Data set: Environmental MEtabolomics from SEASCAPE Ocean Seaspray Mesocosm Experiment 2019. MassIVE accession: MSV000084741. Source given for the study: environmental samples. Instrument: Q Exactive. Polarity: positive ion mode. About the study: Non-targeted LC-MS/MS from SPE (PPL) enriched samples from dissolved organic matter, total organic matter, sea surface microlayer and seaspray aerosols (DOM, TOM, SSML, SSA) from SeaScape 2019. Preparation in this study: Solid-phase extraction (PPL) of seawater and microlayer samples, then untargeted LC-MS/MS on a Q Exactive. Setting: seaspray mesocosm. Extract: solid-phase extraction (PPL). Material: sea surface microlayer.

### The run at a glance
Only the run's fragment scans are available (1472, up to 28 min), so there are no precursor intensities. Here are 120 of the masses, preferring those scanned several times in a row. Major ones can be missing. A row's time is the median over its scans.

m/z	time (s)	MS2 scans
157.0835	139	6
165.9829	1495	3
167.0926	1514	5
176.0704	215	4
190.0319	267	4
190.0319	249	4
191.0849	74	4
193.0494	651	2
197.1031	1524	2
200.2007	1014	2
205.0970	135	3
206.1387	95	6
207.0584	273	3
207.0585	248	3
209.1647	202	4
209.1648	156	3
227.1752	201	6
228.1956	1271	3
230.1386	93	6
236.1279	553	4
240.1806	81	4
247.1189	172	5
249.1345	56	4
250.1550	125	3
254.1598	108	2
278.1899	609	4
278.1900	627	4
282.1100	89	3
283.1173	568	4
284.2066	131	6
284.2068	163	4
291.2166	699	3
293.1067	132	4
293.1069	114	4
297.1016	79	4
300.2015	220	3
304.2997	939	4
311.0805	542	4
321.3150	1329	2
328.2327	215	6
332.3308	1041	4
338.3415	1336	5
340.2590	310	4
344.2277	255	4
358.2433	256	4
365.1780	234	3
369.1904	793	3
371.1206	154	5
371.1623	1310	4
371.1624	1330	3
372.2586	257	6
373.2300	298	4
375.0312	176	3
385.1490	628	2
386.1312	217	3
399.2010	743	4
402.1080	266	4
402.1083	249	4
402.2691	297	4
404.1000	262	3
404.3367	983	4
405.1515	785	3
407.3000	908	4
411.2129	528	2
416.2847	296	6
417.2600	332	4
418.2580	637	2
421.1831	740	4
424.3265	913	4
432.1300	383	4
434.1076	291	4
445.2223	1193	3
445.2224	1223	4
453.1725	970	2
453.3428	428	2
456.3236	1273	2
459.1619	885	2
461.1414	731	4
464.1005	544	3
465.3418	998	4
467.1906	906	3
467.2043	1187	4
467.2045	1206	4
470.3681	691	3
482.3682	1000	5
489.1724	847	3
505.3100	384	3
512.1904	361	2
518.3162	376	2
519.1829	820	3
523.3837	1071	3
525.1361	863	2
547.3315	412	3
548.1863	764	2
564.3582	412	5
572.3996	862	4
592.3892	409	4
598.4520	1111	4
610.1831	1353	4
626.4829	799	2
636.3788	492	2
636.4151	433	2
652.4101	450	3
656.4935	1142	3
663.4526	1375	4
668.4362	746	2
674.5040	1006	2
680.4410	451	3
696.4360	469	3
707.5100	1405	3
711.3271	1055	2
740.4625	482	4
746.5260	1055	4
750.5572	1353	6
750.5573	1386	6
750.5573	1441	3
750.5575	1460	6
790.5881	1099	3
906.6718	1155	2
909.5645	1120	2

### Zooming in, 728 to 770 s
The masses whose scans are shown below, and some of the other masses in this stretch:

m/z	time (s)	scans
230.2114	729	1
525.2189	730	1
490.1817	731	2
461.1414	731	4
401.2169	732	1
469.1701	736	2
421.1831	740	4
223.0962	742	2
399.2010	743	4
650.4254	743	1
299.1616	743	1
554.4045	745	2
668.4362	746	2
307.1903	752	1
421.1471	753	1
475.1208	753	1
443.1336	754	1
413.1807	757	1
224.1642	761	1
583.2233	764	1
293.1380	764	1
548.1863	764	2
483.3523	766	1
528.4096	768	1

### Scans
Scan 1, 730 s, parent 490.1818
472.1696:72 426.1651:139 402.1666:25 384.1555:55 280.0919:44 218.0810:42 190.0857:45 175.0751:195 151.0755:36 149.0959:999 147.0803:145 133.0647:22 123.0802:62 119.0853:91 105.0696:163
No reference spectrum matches. Ranked ion formulas (unconfirmed): C23H28N3O9+, score 0.78. The first would be C23H27N3O9 as [M+H]+. Assuming C23H28N3O9+: fragments: 472.1696 C23H26N3O8+, 426.1651 C22H24N3O6+, 280.0919 C12H14N3O5+, 218.0810 C12H12NO3+, 190.0857 C11H12NO2+, 175.0751 C11H11O2+, 149.0959 C10H13O+, 147.0803 C10H11O+, 123.0802 C8H11O+, 119.0853 C9H11+, 105.0696 C8H9+. Mass differences fit CH2O2 + H2O to 426.1651.

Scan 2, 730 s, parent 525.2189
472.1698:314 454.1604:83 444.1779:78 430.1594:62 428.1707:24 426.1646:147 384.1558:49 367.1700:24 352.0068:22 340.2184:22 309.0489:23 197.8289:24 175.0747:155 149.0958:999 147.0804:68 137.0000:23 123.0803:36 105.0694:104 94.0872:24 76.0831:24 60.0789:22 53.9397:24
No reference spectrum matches. No formula scored well. By mass alone: 149.0958 C10H13O+, 105.0694 C8H9+.

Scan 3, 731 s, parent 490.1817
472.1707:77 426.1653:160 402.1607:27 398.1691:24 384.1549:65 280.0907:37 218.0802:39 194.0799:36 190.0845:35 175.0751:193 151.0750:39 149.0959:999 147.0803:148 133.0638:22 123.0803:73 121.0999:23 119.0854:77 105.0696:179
Formula C22H22F3N7O3 ([M+H]+), rings plus double bonds: 14. No structure assigned.
Peak formulas, by exact mass: m/z 105.0696 C8H9+; m/z 119.0854 C9H11+; m/z 384.1549 C21H18N7O+; m/z 426.1653 C21H19F3N7+ (loss of CH2O2 + H2O); m/z 472.1707 C22H21F3N7O2+ (loss of H2O)

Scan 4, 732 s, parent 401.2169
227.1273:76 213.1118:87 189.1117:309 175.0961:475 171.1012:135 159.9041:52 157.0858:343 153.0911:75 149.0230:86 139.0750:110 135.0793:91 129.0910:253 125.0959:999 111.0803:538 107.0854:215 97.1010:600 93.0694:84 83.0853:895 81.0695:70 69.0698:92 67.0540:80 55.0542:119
Tentative composition C20H33O8+. Estimated probability 0.70.
Peak formulas, by exact mass: m/z 55.0542 C4H7+; m/z 67.0540 C5H7+; m/z 69.0698 C5H9+; m/z 81.0695 C6H9+; m/z 83.0853 C6H11+; m/z 93.0694 C7H9+; m/z 97.1010 C7H13+; m/z 107.0854 C8H11+; m/z 111.0803 C7H11O+; m/z 125.0959 C8H13O+; m/z 129.0910 C7H13O2+; m/z 135.0793 C9H11O+; m/z 139.0750 C8H11O2+; m/z 149.0230 C8H5O3+; m/z 153.0911 C9H13O2+; m/z 157.0858 C8H13O3+; m/z 171.1012 C9H15O3+; m/z 175.0961 C8H15O4+; m/z 189.1117 C9H17O4+; m/z 213.1118 C11H17O4+; m/z 227.1273 C12H19O4+

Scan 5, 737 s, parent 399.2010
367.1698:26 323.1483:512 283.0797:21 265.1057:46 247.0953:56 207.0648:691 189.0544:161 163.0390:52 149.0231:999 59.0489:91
Likely formula C20H30O8 ([M+H]+, ion C20H31O8+). Estimated probability 0.93. Class: Benzene and substituted derivatives.
Peak formulas, by exact mass: m/z 59.0489 C3H7O+; m/z 149.0231 C8H5O3+; m/z 163.0390 C9H7O3+; m/z 189.0544 C11H9O3+; m/z 207.0648 C11H11O4+; m/z 265.1057 C14H17O5+; m/z 323.1483 C17H23O6+ (loss of C3H8O2)
Possible structures for C20H30O8 [M+H]+ (probability): bis[2-(2-hydroxypropoxy)propyl] benzene-1,4-dicarboxylate, CC(O)COC(C)COC(=O)c1ccc(C(=O)OCC(C)OCC(C)O)cc1 0.21; CC(O)COCC(C)OC(=O)c1ccc(C(=O)OC(C)COCC(C)O)cc1 0.08; bis[3-(3-hydroxypropoxy)propyl] benzene-1,4-dicarboxylate, O=C(OCCCOCCCO)c1ccc(C(=O)OCCCOCCCO)cc1 0.06; bis[3-(3-hydroxypropoxy)propyl] benzene-1,3-dicarboxylate, O=C(OCCCOCCCO)c1cccc(C(=O)OCCCOCCCO)c1 0.05; none of these 0.60

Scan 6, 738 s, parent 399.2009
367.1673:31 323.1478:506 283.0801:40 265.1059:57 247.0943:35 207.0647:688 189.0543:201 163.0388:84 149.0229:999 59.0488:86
Likely formula C20H30O8 ([M+H]+, ion C20H31O8+). Estimated probability 0.93. Class: Benzene and substituted derivatives.
Peak formulas, by exact mass: m/z 59.0488 C3H7O+; m/z 149.0229 C8H5O3+; m/z 163.0388 C9H7O3+; m/z 189.0543 C11H9O3+; m/z 207.0647 C11H11O4+; m/z 265.1059 C14H17O5+; m/z 323.1478 C17H23O6+ (loss of C3H8O2)
Possible structures for C20H30O8 [M+H]+ (probability): bis[2-(2-hydroxypropoxy)propyl] benzene-1,4-dicarboxylate, CC(O)COC(C)COC(=O)c1ccc(C(=O)OCC(C)OCC(C)O)cc1 0.21; CC(O)COCC(C)OC(=O)c1ccc(C(=O)OC(C)COCC(C)O)cc1 0.08; bis[3-(3-hydroxypropoxy)propyl] benzene-1,4-dicarboxylate, O=C(OCCCOCCCO)c1ccc(C(=O)OCCCOCCCO)cc1 0.06; bis[3-(3-hydroxypropoxy)propyl] benzene-1,3-dicarboxylate, O=C(OCCCOCCCO)c1cccc(C(=O)OCCCOCCCO)c1 0.05; none of these 0.60

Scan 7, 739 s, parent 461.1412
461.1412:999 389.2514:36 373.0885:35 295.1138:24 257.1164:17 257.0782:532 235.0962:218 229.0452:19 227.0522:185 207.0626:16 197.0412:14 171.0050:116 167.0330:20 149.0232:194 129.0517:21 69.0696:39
Likely formula C21H26O10 ([M+Na]+, ion C21H26NaO10+). Estimated probability 0.86.
Peak formulas, by exact mass: m/z 69.0696 C5H9+; m/z 149.0232 C8H5O3+; m/z 227.0522 C8H12NaO6+; m/z 235.0962 C13H15O4+; m/z 257.0782 C13H14NaO4+; m/z 295.1138 C13H20NaO6+; m/z 373.0885 C17H18NaO8+ (loss of C4H8O2); m/z 461.1412 C21H26NaO10+ (precursor)

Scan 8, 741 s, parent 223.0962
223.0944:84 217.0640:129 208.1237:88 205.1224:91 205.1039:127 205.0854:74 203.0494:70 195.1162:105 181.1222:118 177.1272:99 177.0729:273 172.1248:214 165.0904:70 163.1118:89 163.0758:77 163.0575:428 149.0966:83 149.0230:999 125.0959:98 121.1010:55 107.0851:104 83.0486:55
Tentatively Monobutyl phthalate, CCCCOC(=O)c1ccccc1C(=O)O or a related isomer (C12H14O4, [M+H]+).

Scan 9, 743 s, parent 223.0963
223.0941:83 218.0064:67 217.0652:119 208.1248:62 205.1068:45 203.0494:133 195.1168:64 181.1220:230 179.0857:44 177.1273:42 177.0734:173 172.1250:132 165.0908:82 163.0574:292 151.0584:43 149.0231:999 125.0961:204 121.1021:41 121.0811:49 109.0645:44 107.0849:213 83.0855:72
Likely formula C12H14O4 ([M+H]+, ion C12H15O4+). Estimated probability 0.90.
Peak formulas, by exact mass: m/z 83.0855 C6H11+; m/z 107.0849 C8H11+; m/z 109.0645 C7H9O+; m/z 125.0961 C8H13O+ (loss of C4H2O3); m/z 149.0231 C8H5O3+ (loss of C4H10O); m/z 165.0908 C10H13O2+ (loss of C2H2O2); m/z 223.0941 C12H15O4+ (precursor)
Possible structures for C12H14O4 [M+H]+ (probability): Diethyl phthalate, CCOC(=O)c1ccccc1C(=O)OCC 0.35; Monobutyl phthalate, CCCCOC(=O)c1ccccc1C(=O)O 0.17; none of these 0.48

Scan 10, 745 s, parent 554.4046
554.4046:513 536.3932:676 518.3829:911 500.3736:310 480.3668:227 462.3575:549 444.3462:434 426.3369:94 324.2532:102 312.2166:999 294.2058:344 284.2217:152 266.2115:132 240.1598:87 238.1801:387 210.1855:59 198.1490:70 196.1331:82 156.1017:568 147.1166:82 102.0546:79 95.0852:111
Likely formula C31H55NO7 ([M+H]+, ion C31H56NO7+). Estimated probability 0.70.
Peak formulas, by exact mass: m/z 95.0852 C7H11+; m/z 102.0546 C4H8NO2+; m/z 147.1166 C11H15+; m/z 156.1017 C8H14NO2+; m/z 196.1331 C11H18NO2+; m/z 198.1490 C11H20NO2+; m/z 210.1855 C13H24NO+; m/z 238.1801 C14H24NO2+; m/z 266.2115 C16H28NO2+; m/z 284.2217 C16H30NO3+; m/z 294.2058 C17H28NO3+; m/z 312.2166 C17H30NO4+; m/z 324.2532 C19H34NO3+; m/z 426.3369 C28H44NO2+; m/z 444.3462 C28H46NO3+; m/z 462.3575 C28H48NO4+ (loss of C3H8O3); m/z 480.3668 C28H50NO5+ (loss of C3H6O2); m/z 500.3736 C31H50NO4+ (loss of 3 H2O); m/z 518.3829 C31H52NO5+ (loss of 2 H2O); m/z 536.3932 C31H54NO6+ (loss of H2O); m/z 554.4046 C31H56NO7+ (precursor)

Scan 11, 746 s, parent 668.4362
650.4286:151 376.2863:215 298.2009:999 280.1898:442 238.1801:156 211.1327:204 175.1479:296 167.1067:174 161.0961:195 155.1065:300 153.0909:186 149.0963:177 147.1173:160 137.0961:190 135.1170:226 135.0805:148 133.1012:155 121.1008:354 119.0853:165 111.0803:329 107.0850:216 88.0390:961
Tentative composition C36H62NO10+. Estimated probability 0.85.
Peak formulas, by exact mass: m/z 88.0390 C3H6NO2+; m/z 107.0850 C8H11+; m/z 111.0803 C7H11O+; m/z 119.0853 C9H11+; m/z 121.1008 C9H13+; m/z 133.1012 C10H13+; m/z 135.0805 C9H11O+; m/z 135.1170 C10H15+; m/z 137.0961 C9H13O+; m/z 147.1173 C11H15+; m/z 149.0963 C10H13O+; m/z 153.0909 C9H13O2+; m/z 155.1065 C9H15O2+; m/z 161.0961 C11H13O+; m/z 167.1067 C10H15O2+; m/z 175.1479 C13H19+; m/z 211.1327 C12H19O3+; m/z 238.1801 C14H24NO2+; m/z 280.1898 C16H26NO3+; m/z 298.2009 C16H28NO4+

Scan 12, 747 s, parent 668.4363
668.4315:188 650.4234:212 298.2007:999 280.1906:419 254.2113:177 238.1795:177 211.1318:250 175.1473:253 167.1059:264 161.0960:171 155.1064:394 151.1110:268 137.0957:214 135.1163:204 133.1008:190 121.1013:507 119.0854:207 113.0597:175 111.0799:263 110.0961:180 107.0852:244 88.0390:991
Tentative composition C36H62NO10+. Estimated probability 0.85.
Peak formulas, by exact mass: m/z 88.0390 C3H6NO2+; m/z 107.0852 C8H11+; m/z 110.0961 C7H12N+; m/z 111.0799 C7H11O+; m/z 113.0597 C6H9O2+; m/z 119.0854 C9H11+; m/z 121.1013 C9H13+; m/z 133.1008 C10H13+; m/z 135.1163 C10H15+; m/z 137.0957 C9H13O+; m/z 151.1110 C10H15O+; m/z 155.1064 C9H15O2+; m/z 161.0960 C11H13O+; m/z 167.1059 C10H15O2+; m/z 175.1473 C13H19+; m/z 211.1318 C12H19O3+; m/z 238.1795 C14H24NO2+; m/z 254.2113 C15H28NO2+; m/z 280.1906 C16H26NO3+; m/z 298.2007 C16H28NO4+; m/z 650.4234 C36H60NO9+ (loss of H2O); m/z 668.4315 C36H62NO10+ (precursor)

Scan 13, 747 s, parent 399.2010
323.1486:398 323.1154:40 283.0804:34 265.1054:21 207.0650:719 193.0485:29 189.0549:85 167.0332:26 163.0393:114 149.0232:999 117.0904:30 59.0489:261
Likely formula C20H30O8 ([M+H]+, ion C20H31O8+). Estimated probability 0.94. Class: Benzene and substituted derivatives.
Peak formulas, by exact mass: m/z 59.0489 C3H7O+; m/z 149.0232 C8H5O3+; m/z 163.0393 C9H7O3+; m/z 189.0549 C11H9O3+; m/z 207.0650 C11H11O4+; m/z 323.1486 C17H23O6+ (loss of C3H8O2)
Possible structures for C20H30O8 [M+H]+ (probability): bis[2-(2-hydroxypropoxy)propyl] benzene-1,4-dicarboxylate, CC(O)COC(C)COC(=O)c1ccc(C(=O)OCC(C)OCC(C)O)cc1 0.21; CC(O)COCC(C)OC(=O)c1ccc(C(=O)OC(C)COCC(C)O)cc1 0.08; bis[3-(3-hydroxypropoxy)propyl] benzene-1,4-dicarboxylate, O=C(OCCCOCCCO)c1ccc(C(=O)OCCCOCCCO)cc1 0.06; bis[3-(3-hydroxypropoxy)propyl] benzene-1,3-dicarboxylate, O=C(OCCCOCCCO)c1cccc(C(=O)OCCCOCCCO)c1 0.05; none of these 0.60

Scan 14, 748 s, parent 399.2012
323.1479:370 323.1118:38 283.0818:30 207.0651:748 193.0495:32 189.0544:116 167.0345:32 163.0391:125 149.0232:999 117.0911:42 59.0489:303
Likely formula C20H30O8 ([M+H]+, ion C20H31O8+). Estimated probability 0.93. Class: Benzene and substituted derivatives.
Peak formulas, by exact mass: m/z 59.0489 C3H7O+; m/z 117.0911 C6H13O2+; m/z 149.0232 C8H5O3+; m/z 163.0391 C9H7O3+; m/z 189.0544 C11H9O3+; m/z 207.0651 C11H11O4+; m/z 323.1479 C17H23O6+ (loss of C3H8O2)
Possible structures for C20H30O8 [M+H]+ (probability): bis[2-(2-hydroxypropoxy)propyl] benzene-1,4-dicarboxylate, CC(O)COC(C)COC(=O)c1ccc(C(=O)OCC(C)OCC(C)O)cc1 0.21; CC(O)COCC(C)OC(=O)c1ccc(C(=O)OC(C)COCC(C)O)cc1 0.08; bis[3-(3-hydroxypropoxy)propyl] benzene-1,4-dicarboxylate, O=C(OCCCOCCCO)c1ccc(C(=O)OCCCOCCCO)cc1 0.06; bis[3-(3-hydroxypropoxy)propyl] benzene-1,3-dicarboxylate, O=C(OCCCOCCCO)c1cccc(C(=O)OCCCOCCCO)c1 0.05; none of these 0.60

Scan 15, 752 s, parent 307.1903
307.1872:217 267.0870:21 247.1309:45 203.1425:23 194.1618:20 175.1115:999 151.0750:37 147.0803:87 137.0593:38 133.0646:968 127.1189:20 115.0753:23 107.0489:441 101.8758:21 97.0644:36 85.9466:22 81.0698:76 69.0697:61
Ion formula C18H27O4+; adduct and structure open. Estimated probability 0.99.
Peak formulas, by exact mass: m/z 69.0697 C5H9+; m/z 81.0698 C6H9+; m/z 107.0489 C7H7O+; m/z 133.0646 C9H9O+; m/z 147.0803 C10H11O+; m/z 175.1115 C12H15O+; m/z 307.1872 C18H27O4+ (precursor)

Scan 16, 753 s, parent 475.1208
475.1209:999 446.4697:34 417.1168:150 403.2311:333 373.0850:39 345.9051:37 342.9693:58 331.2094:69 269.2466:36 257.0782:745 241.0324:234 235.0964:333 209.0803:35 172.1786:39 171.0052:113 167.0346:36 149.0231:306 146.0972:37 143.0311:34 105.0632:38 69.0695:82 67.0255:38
Likely formula C21H24O11 ([M+Na]+, ion C21H24NaO11+). Estimated probability 0.80.
Peak formulas, by exact mass: m/z 69.0695 C5H9+; m/z 143.0311 C4H8NaO4+; m/z 149.0231 C8H5O3+; m/z 209.0803 C11H13O4+; m/z 235.0964 C13H15O4+; m/z 257.0782 C13H14NaO4+; m/z 417.1168 C21H21O9+; m/z 475.1209 C21H24NaO11+ (precursor)

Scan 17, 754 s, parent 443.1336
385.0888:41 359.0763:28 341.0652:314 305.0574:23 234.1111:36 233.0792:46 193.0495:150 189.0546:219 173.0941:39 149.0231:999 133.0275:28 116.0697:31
Tentative composition C23H23O9+. Estimated probability 0.90.
Peak formulas, by exact mass: m/z 149.0231 C8H5O3+; m/z 189.0546 C11H9O3+; m/z 193.0495 C10H9O4+; m/z 341.0652 C18H13O7+

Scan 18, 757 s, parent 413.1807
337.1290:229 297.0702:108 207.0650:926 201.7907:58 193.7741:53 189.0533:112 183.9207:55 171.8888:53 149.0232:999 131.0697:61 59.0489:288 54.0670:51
Likely formula C20H28O9 ([M+H]+, ion C20H29O9+). Estimated probability 0.84. Class: Benzene and substituted derivatives.
Peak formulas, by exact mass: m/z 59.0489 C3H7O+; m/z 131.0697 C6H11O3+; m/z 149.0232 C8H5O3+; m/z 189.0533 C11H9O3+; m/z 207.0650 C11H11O4+

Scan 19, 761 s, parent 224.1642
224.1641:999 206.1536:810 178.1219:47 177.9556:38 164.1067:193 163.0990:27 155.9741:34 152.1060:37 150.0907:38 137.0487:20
Likely formula C13H21NO2 ([M+H]+, ion C13H22NO2+). Estimated probability 0.86.
Peak formulas, by exact mass: m/z 150.0907 C9H12NO+ (loss of C4H10O); m/z 152.1060 C9H14NO+ (loss of C4H8O); m/z 164.1067 C10H14NO+ (loss of C3H8O); m/z 178.1219 C11H16NO+ (loss of C2H6O); m/z 206.1536 C13H20NO+ (loss of H2O); m/z 224.1641 C13H22NO2+ (precursor)

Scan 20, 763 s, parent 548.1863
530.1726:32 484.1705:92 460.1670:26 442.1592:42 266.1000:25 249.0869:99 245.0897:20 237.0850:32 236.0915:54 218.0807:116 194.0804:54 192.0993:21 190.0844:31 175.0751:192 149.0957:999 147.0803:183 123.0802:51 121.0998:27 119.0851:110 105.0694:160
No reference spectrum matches. No formula scored well. By mass alone: 149.0957 C10H13O+, 123.0802 C8H11O+, 119.0851 C9H11+, 105.0694 C8H9+.

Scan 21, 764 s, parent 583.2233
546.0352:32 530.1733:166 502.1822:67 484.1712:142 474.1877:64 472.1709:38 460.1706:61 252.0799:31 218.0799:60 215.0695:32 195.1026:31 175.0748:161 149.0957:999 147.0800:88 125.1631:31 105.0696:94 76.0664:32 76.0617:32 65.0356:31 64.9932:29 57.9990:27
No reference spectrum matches. No formula scored well. By mass alone: 149.0957 C10H13O+, 105.0696 C8H9+.

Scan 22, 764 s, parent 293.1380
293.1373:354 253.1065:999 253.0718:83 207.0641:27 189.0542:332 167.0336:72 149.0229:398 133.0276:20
Tentative composition C16H21O5+. Estimated probability 0.78.
Peak formulas, by exact mass: m/z 149.0229 C8H5O3+; m/z 167.0336 C8H7O4+; m/z 189.0542 C11H9O3+; m/z 253.1065 C13H17O5+ (loss of C3H4); m/z 293.1373 C16H21O5+ (precursor)

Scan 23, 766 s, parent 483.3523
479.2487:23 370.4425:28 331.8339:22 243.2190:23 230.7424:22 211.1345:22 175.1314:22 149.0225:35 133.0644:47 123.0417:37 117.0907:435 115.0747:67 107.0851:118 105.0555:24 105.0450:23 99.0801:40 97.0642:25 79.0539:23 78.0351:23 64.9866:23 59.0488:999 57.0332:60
Tentative: PPG (8) (C24H50O9, [M+H]+), CC(O)COC(C)COC(C)COC(C)COC(C)COC(C)COC(C)COC(C)CO, or a close isomer. (Organic oxygen compounds / Organooxygen compounds).
Peak formulas, by exact mass: m/z 57.0332 C3H5O+; m/z 59.0488 C3H7O+; m/z 99.0801 C6H11O+; m/z 115.0747 C6H11O2+; m/z 117.0907 C6H13O2+

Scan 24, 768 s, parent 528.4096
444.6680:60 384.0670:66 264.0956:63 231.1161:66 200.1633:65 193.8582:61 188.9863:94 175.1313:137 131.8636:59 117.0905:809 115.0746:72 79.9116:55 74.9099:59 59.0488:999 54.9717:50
Likely formula C26H54O9 ([M+NH4]+, ion C26H58NO9+). Estimated probability 0.92. Class: Organooxygen compounds.
Peak formulas, by exact mass: m/z 59.0488 C3H7O+; m/z 115.0746 C6H11O2+; m/z 117.0905 C6H13O2+; m/z 200.1633 C11H22NO2+
Possible structures for C26H54O9 [M+NH4]+ (probability): CCOC(C)COC(C)COC(C)COC(C)COC(C)COC(C)COC(C)COC(C)CO 0.35; CCOCC(C)OCC(C)OCC(C)OCC(C)OCC(C)OCC(C)OCC(C)OCC(C)O 0.19; none of these 0.46

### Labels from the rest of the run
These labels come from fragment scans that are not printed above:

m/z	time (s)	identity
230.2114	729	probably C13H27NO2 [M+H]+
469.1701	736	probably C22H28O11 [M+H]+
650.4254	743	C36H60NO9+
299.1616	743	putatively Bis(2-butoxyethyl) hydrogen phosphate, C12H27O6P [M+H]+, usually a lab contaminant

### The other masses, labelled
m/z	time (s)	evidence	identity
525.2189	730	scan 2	unassigned
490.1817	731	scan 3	probably C22H22F3N7O3 [M+H]+
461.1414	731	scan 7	probably C21H26O10 [M+Na]+
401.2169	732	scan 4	tentatively C20H33O8+
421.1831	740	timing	probably [M+Na]+ of the molecule that gives 399.2010 (C20H30O8)
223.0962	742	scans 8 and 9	tentatively Monobutyl phthalate or an isomer, C12H14O4 [M+H]+, usually a lab contaminant
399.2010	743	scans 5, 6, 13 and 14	probably C20H30O8 [M+H]+
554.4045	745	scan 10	probably C31H55NO7 [M+H]+
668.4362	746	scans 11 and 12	tentatively C36H62NO10+
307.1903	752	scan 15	C18H27O4+
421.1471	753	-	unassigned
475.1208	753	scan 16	probably C21H24O11 [M+Na]+
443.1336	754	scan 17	tentatively C23H23O9+
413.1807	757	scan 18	probably C20H28O9 [M+H]+
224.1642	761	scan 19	probably C13H21NO2 [M+H]+
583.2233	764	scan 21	unassigned
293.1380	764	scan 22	tentatively C16H21O5+
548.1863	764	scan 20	unassigned
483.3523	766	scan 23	tentatively PPG (8) or an isomer, C24H50O9 [M+H]+, usually a lab contaminant
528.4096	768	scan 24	probably C26H54O9 [M+NH4]+

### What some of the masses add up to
- At 743 s, 2 masses probably come from one molecule, C20H30O8: 399.2010 [M+H]+ and 421.1831 [M+Na]+.